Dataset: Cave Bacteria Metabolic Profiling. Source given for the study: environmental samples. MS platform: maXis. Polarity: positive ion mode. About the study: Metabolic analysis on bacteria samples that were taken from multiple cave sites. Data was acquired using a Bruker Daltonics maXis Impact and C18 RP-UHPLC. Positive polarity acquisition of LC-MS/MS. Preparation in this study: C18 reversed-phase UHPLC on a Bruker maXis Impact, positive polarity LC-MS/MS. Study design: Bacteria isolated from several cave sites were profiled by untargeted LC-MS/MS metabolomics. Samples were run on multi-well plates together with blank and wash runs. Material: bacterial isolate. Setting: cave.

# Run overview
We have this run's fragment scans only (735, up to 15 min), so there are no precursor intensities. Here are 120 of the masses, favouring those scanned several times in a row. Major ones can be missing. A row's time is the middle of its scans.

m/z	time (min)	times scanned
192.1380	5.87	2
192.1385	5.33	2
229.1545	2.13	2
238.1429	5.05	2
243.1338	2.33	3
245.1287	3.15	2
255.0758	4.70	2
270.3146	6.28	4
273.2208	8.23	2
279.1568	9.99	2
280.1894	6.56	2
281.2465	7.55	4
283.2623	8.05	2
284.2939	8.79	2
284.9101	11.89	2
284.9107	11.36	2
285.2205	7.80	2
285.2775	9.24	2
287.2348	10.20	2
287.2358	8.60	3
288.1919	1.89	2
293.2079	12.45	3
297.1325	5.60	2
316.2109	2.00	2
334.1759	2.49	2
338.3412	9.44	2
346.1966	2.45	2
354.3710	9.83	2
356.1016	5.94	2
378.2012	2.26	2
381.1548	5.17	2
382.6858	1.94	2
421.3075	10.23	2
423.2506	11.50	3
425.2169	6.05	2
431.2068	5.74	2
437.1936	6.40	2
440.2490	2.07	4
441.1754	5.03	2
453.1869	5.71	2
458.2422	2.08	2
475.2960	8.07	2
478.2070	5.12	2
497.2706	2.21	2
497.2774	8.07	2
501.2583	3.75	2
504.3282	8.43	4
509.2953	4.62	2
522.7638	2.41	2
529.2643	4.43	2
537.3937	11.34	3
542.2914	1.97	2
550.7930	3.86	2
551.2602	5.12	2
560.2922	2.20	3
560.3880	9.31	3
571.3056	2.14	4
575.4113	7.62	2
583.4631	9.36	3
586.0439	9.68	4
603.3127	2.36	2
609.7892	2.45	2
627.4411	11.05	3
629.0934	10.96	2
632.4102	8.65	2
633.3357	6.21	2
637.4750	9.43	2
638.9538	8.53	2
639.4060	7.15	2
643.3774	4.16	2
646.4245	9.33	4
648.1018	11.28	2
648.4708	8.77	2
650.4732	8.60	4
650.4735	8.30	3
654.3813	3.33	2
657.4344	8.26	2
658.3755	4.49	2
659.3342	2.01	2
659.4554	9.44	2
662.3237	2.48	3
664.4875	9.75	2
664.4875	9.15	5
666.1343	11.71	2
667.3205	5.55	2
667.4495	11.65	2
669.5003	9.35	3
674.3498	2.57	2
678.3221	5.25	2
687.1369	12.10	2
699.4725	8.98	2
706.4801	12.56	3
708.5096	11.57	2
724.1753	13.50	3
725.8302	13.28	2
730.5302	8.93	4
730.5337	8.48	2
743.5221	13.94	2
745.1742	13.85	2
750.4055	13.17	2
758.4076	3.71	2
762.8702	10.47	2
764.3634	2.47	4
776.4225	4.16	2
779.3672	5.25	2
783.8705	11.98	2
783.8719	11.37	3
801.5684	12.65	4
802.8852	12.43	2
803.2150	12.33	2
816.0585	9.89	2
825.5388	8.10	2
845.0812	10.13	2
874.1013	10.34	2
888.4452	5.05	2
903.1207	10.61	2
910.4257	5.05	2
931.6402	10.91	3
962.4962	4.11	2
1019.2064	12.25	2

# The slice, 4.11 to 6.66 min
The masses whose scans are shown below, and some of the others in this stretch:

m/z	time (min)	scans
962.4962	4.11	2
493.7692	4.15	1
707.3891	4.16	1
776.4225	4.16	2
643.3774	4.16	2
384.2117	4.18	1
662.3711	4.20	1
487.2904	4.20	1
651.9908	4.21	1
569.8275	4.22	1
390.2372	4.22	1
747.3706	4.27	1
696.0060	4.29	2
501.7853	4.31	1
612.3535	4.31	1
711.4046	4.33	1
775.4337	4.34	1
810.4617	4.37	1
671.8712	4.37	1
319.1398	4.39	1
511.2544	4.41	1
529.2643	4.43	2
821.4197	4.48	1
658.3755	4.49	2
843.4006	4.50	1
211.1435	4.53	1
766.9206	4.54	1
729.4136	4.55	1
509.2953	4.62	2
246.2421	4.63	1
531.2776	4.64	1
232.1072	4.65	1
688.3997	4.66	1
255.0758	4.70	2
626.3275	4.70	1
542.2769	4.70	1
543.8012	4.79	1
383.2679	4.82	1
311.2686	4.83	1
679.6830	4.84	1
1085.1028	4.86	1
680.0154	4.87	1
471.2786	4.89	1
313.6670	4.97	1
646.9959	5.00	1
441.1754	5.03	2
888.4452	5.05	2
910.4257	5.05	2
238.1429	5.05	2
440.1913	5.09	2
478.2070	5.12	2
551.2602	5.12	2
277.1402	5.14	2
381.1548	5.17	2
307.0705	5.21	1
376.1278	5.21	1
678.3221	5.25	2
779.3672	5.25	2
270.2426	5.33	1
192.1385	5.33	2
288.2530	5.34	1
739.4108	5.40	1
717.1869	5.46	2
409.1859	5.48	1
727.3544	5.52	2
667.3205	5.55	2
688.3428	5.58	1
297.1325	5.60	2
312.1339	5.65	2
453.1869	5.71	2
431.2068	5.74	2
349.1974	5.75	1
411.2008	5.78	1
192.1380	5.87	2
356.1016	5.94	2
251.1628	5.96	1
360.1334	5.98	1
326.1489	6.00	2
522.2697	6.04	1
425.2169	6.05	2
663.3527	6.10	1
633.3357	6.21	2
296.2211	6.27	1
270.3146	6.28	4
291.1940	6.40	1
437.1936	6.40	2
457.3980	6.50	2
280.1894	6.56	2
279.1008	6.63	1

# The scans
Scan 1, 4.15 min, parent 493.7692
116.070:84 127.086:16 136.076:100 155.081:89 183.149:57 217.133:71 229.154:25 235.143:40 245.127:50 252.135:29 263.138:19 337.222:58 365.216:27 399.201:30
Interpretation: Low-mass fragments fit 116.070 C5H10NO2+.

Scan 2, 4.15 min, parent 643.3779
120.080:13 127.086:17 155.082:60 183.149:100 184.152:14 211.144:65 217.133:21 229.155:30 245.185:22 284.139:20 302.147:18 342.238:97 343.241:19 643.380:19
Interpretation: C33H51N6O7+; most likely C33H50N6O7 as [M+H]+. No structure assigned. (p = 0.83).
Candidates for C33H50N6O7 [M+H]+, with the chance of each:
- CCC(C)C(NC(=O)C(NC(=O)C1CCCN1C(=O)C(Cc1ccccc1)NC(=O)C1CCCN1C(=O)CN)C(C)CC)C(=O)O (9%)
- CCC(C)C(NC(=O)C1CCCN1C(=O)C(Cc1ccccc1)NC(=O)C1CCCN1C(=O)CN)C(=O)NC(CC(C)C)C(=O)O (3%)
- other (88%)
Peak formulas, by exact mass:
- 120.080 = C8H10N+
- 127.086 = C6H11N2O+
- 155.082 = C7H11N2O2+
- 183.149 = C10H19N2O+
- 211.144 = C11H19N2O2+
- 217.133 = C13H17N2O+
- 229.155 = C11H21N2O3+
- 245.185 = C12H25N2O3+
- 643.380 = precursor

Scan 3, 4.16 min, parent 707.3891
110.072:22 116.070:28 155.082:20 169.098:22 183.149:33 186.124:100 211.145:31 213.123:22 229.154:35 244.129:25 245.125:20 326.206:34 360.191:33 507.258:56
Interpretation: Low-mass fragments fit 116.070 C5H10NO2+.

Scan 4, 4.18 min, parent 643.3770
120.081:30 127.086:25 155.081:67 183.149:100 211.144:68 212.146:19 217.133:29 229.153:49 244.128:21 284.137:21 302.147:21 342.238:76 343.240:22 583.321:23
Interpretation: Tentatively CCC(C)C(NC(=O)C1CCCN1C(=O)C(Cc1ccccc1)NC(=O)C1CCCN1C(=O)CN)C(=O)NC(CC(C)C)C(=O)O or a related isomer (C33H50N6O7, [M+H]+). (p = 0.50).
Candidates for C33H50N6O7 [M+H]+, with the chance of each:
- CCC(C)C(NC(=O)C1CCCN1C(=O)C(Cc1ccccc1)NC(=O)C1CCCN1C(=O)CN)C(=O)NC(CC(C)C)C(=O)O (10%)
- CCC(C)C(NC(=O)C(NC(=O)C1CCCN1C(=O)C(Cc1ccccc1)NC(=O)C1CCCN1C(=O)CN)C(C)CC)C(=O)O (8%)
- other (82%)
Peak formulas, by exact mass:
- 120.081 = C8H10N+
- 127.086 = C6H11N2O+
- 155.081 = C7H11N2O2+
- 183.149 = C10H19N2O+
- 211.144 = C11H19N2O2+
- 217.133 = C13H17N2O+
- 229.153 = C11H21N2O3+
- 583.321 = C30H43N6O6+ (C3H8O lost)

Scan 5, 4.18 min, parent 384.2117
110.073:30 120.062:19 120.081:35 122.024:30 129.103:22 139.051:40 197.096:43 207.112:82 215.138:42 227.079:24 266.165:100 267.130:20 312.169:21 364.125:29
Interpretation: Not annotated.

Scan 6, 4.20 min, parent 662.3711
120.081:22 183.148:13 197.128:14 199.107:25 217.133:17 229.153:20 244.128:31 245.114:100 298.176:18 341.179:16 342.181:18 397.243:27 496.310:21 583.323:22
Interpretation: No confident match or formula.

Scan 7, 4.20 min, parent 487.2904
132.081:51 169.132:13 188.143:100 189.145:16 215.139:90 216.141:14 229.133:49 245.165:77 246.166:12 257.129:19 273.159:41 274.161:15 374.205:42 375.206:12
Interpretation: C26H39N4O5+; most likely C26H38N4O5 as [M+H]+. No structure assigned. (p = 0.75).
Peak formulas, by exact mass:
- 132.081 = C9H10N+
- 169.132 = C9H17N2O+
- 188.143 = C13H18N+
- 215.139 = C10H19N2O3+
- 229.133 = C14H17N2O+
- 245.165 = C15H21N2O+
- 257.129 = C15H17N2O2+
- 374.205 = C20H28N3O4+

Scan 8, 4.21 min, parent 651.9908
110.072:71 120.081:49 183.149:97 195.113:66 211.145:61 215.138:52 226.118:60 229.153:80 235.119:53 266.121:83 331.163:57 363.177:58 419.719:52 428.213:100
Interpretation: Unassigned.

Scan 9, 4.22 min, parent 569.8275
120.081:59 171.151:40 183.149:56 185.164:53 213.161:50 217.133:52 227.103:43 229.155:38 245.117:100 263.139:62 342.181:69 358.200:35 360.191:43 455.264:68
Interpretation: Unknown.

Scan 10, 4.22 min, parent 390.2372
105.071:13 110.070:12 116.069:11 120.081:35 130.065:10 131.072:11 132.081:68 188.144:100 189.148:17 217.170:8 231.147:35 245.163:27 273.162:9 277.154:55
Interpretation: Best ion formula, uncertain: C21H32N3O4+. (p = 0.78).
Peak formulas, by exact mass:
- 105.071 = C8H9+
- 110.070 = C5H8N3+
- 116.069 = C5H10NO2+
- 120.081 = C8H10N+
- 130.065 = C9H8N+
- 131.072 = C6H11O3+
- 132.081 = C9H10N+
- 188.144 = C13H18N+
- 217.170 = C14H21N2+
- 245.163 = C15H21N2O+
- 273.162 = C16H21N2O2+
- 277.154 = C15H21N2O3+

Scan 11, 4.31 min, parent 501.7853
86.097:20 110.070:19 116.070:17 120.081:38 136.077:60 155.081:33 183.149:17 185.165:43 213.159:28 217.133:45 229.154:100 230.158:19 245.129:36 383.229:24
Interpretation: Low-mass fragments fit 116.070 C5H10NO2+, 86.097 C5H12N+. Possible markers: 86.097 (leucine or isoleucine immonium).

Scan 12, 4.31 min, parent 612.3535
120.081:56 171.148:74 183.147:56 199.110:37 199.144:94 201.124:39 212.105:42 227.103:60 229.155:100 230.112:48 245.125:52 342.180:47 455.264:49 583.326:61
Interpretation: Unknown.

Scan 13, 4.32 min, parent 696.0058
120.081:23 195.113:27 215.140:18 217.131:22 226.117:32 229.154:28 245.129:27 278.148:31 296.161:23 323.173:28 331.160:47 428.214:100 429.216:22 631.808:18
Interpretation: No confident match or formula.

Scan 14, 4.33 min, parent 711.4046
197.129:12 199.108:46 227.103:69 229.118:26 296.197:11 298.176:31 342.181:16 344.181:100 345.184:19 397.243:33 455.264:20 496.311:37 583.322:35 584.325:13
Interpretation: No confident match or formula.

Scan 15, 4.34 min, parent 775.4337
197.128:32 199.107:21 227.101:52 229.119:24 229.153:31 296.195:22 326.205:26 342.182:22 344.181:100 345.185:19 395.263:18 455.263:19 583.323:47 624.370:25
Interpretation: Best ion formula, uncertain: C40H60N6NaO8+. This ion alone may not settle the call. (p = 0.85)

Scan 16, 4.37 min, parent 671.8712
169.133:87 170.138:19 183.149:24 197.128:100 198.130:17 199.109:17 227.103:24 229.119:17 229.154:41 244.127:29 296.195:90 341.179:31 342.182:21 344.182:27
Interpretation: No annotation.

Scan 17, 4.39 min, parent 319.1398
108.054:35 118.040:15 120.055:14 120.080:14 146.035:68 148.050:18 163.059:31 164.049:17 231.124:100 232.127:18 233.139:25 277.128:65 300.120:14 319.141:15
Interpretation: Best ion formula, uncertain: C15H19N4O4+. This scan alone may not settle the call. (p = 0.85).
Peak formulas, by exact mass:
- 108.054 = C5H6N3+
- 118.040 = C6H4N3+
- 120.055 = C6H6N3+
- 120.080 = C8H10N+
- 146.035 = C7H4N3O+
- 148.050 = C7H6N3O+
- 231.124 = C12H15N4O+ (C3H4O3 lost)
- 233.139 = C12H17N4O+ (C3H2O3 lost)
- 277.128 = C13H17N4O3+ (C2H2O lost)
- 319.141 = precursor

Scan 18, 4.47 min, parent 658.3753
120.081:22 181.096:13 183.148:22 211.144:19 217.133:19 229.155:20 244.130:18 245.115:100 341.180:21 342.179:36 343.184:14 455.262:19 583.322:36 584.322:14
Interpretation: No annotation.

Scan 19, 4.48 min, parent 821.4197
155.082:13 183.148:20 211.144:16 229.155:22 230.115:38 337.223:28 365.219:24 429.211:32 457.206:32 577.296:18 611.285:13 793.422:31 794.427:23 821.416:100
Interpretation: C41H57N8O10+; most likely C41H56N8O10 as [M+H]+. No structure assigned. (p = 0.79).
Peak formulas, by exact mass:
- 155.082 = C7H11N2O2+
- 183.148 = C10H19N2O+
- 229.155 = C11H21N2O3+
- 793.422 = C40H57N8O9+ (CO lost)
- 821.416 = precursor

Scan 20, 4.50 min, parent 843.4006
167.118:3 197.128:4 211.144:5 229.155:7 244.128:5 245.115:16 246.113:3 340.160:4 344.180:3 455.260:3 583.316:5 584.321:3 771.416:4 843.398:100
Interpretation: Elutes with scan 19, and together they fit one molecule, C41H56N8O10, as [M+H]+ there and [M+Na]+ here. So this ion is probably C41H56N8NaO10+.
Peak formulas, by exact mass:
- 167.118 = C9H15N2O+
- 843.398 = precursor

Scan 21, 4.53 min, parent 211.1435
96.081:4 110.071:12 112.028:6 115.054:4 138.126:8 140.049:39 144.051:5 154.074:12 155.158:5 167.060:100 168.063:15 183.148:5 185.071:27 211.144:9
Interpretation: The ion is C11H19N2O2+. Much of the strong signal is not assigned to this ion.

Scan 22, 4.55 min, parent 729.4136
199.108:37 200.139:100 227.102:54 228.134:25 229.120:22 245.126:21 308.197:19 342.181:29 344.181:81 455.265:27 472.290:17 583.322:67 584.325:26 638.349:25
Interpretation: Precursor loses C3H9NO2 to 638.349.

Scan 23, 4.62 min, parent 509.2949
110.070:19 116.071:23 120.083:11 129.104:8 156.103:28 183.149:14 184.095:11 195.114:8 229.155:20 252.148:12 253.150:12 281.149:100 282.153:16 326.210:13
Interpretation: C25H41N4O7+; most likely C25H40N4O7 as [M+H]+. No structure assigned. (p = 0.88).
Peak formulas, by exact mass:
- 110.070 = C5H8N3+
- 116.071 = C5H10NO2+
- 156.103 = C8H14NO2+
- 183.149 = C10H19N2O+
- 184.095 = C4H14N3O5+
- 195.114 = C10H15N2O2+
- 229.155 = C11H21N2O3+
- 253.150 = C8H21N4O5+

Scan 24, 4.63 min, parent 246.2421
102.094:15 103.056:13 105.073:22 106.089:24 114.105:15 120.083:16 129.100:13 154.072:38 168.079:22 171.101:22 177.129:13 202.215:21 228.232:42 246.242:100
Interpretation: Best ion formula, uncertain: C14H32NO2+. Much of the strong signal is not assigned to this ion.

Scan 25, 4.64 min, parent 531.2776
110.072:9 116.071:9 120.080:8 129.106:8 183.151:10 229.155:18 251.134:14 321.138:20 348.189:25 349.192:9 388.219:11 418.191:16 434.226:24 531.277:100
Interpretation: Appears at about the same time as scan 23, and the two masses fit one molecule, C25H40N4O7, as [M+H]+ there and [M+Na]+ here. So this ion is probably C25H40N4NaO7+.
Peak formulas, by exact mass:
- 110.072 = C5H8N3+
- 116.071 = C5H10NO2+
- 183.151 = C10H19N2O+
- 251.134 = C8H19N4O5+
- 531.277 = precursor

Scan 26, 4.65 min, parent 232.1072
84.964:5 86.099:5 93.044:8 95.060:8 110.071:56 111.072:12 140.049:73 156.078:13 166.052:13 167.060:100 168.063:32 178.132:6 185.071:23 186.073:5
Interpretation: Tentative formulas, best first: C12H14N3O2+ 0.57. The first would be C12H13N3O2 as [M+H]+. If C12H14N3O2+: peaks explained: 185.071 C11H9N2O+, 167.060 C11H7N2+, 156.078 C6H10N3O2+, 140.049 C10H6N+, 110.071 C5H8N3+, 95.060 C5H7N2+, 93.044 C5H5N2+.

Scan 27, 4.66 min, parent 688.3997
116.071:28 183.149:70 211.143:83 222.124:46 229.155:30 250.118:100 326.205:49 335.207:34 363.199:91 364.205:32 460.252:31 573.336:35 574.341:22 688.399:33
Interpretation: Best ion formula, uncertain: C34H54N7O8+. (p = 0.54).
Peak formulas, by exact mass:
- 116.071 = C5H10NO2+
- 183.149 = C10H19N2O+
- 211.143 = C11H19N2O2+
- 222.124 = C11H16N3O2+
- 229.155 = C11H21N2O3+
- 250.118 = C12H16N3O3+
- 688.399 = precursor

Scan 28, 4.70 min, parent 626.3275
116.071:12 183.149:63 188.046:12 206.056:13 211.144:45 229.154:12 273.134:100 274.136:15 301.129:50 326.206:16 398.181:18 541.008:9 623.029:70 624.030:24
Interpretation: C31H44N7O7+; most likely C31H43N7O7 as [M+H]+. No structure assigned. (p = 0.84).
Peak formulas, by exact mass:
- 116.071 = C5H10NO2+
- 183.149 = C10H19N2O+
- 188.046 = C9H6N3O2+
- 206.056 = C9H8N3O3+
- 211.144 = C11H19N2O2+
- 229.154 = C11H21N2O3+

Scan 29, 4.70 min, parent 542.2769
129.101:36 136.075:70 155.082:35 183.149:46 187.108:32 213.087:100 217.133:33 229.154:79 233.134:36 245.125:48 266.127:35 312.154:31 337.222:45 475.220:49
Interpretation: No annotation.

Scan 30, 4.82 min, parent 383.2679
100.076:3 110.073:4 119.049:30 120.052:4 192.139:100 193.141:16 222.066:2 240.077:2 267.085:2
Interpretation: The ion is C24H35N2O2+. (p = 1.00).
Peak formulas, by exact mass:
- 119.049 = C8H7O+
- 192.139 = C12H18NO+

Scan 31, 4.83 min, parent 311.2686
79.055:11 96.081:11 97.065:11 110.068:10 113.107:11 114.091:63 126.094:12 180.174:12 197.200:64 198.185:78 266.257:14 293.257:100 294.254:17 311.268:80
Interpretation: Best ion formula, uncertain: C18H35N2O2+. (p = 0.83).
Peak formulas, by exact mass:
- 79.055 = C6H7+
- 96.081 = C6H10N+
- 97.065 = C6H9O+
- 113.107 = C6H13N2+
- 114.091 = C6H12NO+
- 180.174 = C12H22N+
- 197.200 = C12H25N2+
- 198.185 = C12H24NO+
- 293.257 = C18H33N2O+ (H2O lost)
- 311.268 = precursor

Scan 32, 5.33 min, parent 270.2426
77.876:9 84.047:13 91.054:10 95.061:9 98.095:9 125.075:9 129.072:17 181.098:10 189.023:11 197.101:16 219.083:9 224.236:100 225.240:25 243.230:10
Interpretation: The ion is C16H32NO2+. (p = 0.98).
Peak formulas, by exact mass:
- 91.054 = C7H7+
- 98.095 = C6H12N+
- 224.236 = C15H30N+ (CH2O2 lost)
- 243.230 = C15H31O2+ (HCN lost)

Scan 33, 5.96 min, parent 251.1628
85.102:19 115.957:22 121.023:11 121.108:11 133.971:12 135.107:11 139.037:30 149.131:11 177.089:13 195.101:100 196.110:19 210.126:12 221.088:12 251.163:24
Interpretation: Precursor loses C4H8 to 195.101. Tentative formulas, best first: C15H23O3+ 0.84. The first would be C15H22O3 as [M+H]+. If C15H23O3+: assigned product ions: 195.101 C11H15O3+, 177.089 C11H13O2+, 149.131 C11H17+, 139.037 C7H7O3+, 85.102 C6H13+.

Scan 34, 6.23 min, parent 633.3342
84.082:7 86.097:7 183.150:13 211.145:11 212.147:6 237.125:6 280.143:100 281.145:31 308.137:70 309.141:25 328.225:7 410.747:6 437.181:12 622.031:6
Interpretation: Low-mass fragments fit 86.097 C5H12N+, 84.082 C5H10N+.

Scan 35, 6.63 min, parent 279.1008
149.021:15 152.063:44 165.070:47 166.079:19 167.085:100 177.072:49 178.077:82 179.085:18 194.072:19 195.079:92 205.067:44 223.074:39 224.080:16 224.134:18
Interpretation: The ion is C18H15O3+. (p = 1.00).
Candidates for C18H14O3 [M+H]+, with the chance of each:
- 2-ethoxy-3-phenylnaphthalene-1,4-dione, CCOC1=C(c2ccccc2)C(=O)c2ccccc2C1=O (28%)
- other (72%)
Peak formulas, by exact mass:
- 165.070 = C13H9+
- 167.085 = C13H11+
- 177.072 = C14H9+
- 179.085 = C14H11+
- 195.079 = C14H11O+ (C4H4O2 lost)
- 205.067 = C15H9O+ (C3H6O2 lost)
- 223.074 = C15H11O2+ (C3H4O lost)

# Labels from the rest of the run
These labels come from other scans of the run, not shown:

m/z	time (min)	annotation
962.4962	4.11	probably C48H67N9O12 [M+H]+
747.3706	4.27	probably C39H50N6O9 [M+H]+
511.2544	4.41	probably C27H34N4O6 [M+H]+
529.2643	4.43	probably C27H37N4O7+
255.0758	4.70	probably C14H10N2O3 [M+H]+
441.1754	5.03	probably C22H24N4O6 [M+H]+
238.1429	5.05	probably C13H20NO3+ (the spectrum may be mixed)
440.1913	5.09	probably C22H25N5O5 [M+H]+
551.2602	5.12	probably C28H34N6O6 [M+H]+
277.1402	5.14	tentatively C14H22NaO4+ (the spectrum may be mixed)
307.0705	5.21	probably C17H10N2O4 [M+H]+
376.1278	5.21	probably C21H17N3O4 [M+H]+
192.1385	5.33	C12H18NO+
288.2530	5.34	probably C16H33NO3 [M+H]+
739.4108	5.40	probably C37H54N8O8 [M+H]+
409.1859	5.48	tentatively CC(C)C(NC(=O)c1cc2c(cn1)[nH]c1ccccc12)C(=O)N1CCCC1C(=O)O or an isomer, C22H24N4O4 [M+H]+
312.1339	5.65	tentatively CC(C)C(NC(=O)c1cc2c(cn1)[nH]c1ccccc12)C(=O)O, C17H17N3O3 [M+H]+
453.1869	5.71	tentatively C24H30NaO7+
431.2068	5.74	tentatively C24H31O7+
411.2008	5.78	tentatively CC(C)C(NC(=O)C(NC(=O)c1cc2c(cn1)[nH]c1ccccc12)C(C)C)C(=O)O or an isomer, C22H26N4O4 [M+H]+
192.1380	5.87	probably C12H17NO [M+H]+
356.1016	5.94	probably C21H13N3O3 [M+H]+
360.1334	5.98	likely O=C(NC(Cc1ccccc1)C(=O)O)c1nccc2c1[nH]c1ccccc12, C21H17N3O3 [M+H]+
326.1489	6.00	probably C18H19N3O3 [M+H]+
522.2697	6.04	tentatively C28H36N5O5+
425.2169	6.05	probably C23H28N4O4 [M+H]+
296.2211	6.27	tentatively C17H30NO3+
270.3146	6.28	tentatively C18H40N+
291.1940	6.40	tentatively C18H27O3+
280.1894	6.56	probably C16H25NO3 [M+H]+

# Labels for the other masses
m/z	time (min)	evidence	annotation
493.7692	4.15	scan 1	unknown
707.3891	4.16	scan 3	unknown
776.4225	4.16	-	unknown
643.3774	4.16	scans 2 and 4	tentatively CCC(C)C(NC(=O)C1CCCN1C(=O)C(Cc1ccccc1)NC(=O)C1CCCN1C(=O)CN)C(=O)NC(CC(C)C)C(=O)O or an isomer, C33H50N6O7 [M+H]+
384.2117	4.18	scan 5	unknown
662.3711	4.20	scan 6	unknown
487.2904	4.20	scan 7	probably C26H38N4O5 [M+H]+
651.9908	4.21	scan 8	unknown
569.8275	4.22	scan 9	unknown
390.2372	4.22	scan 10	tentatively C21H32N3O4+
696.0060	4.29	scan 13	unknown
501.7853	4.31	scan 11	unknown
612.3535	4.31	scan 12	unknown
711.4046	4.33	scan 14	unknown
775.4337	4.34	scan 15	tentatively C40H60N6NaO8+
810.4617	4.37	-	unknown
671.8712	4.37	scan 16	unknown
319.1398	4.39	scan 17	tentatively C15H19N4O4+
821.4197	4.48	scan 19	probably C41H56N8O10 [M+H]+
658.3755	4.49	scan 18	unknown
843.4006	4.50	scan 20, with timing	probably [M+Na]+ of the molecule that gives 821.4197 (C41H56N8O10)
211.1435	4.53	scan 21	probably C11H19N2O2+ (the spectrum may be mixed)
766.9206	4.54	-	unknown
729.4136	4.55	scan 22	unknown
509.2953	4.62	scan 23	probably C25H40N4O7 [M+H]+
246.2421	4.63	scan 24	tentatively C14H32NO2+ (the spectrum may be mixed)
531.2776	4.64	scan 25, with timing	probably [M+Na]+ of the molecule that gives 509.2953 (C25H40N4O7)
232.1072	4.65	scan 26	unknown
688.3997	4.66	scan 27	tentatively C34H54N7O8+
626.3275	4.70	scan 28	probably C31H43N7O7 [M+H]+
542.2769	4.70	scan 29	unknown
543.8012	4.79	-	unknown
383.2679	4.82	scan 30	C24H35N2O2+
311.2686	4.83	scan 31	tentatively C18H35N2O2+
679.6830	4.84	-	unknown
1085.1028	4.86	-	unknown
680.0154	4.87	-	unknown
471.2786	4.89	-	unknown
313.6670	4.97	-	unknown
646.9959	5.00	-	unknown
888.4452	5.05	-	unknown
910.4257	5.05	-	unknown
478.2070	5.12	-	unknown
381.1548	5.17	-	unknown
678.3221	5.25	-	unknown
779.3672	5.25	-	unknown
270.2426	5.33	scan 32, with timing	probably [M+H-H2O]+ of the molecule that gives 288.2530 (C16H33NO3)
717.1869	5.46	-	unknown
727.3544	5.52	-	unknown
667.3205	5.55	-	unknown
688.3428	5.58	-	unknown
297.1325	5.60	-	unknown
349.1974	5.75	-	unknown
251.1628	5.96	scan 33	unknown
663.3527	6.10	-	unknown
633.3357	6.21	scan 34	unknown
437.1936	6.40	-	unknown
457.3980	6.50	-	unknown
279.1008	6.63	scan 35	C18H15O3+

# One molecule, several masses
- At 4.48 min, 2 masses probably come from one molecule, C41H56N8O10: 821.4197 [M+H]+ and 843.4006 [M+Na]+.
- At 4.62 min, 2 masses probably come from one molecule, C25H40N4O7: 509.2953 [M+H]+ and 531.2776 [M+Na]+.
- At 5.34 min, 2 masses probably come from one molecule, C16H33NO3: 288.2530 [M+H]+ and 270.2426 [M+H-H2O]+.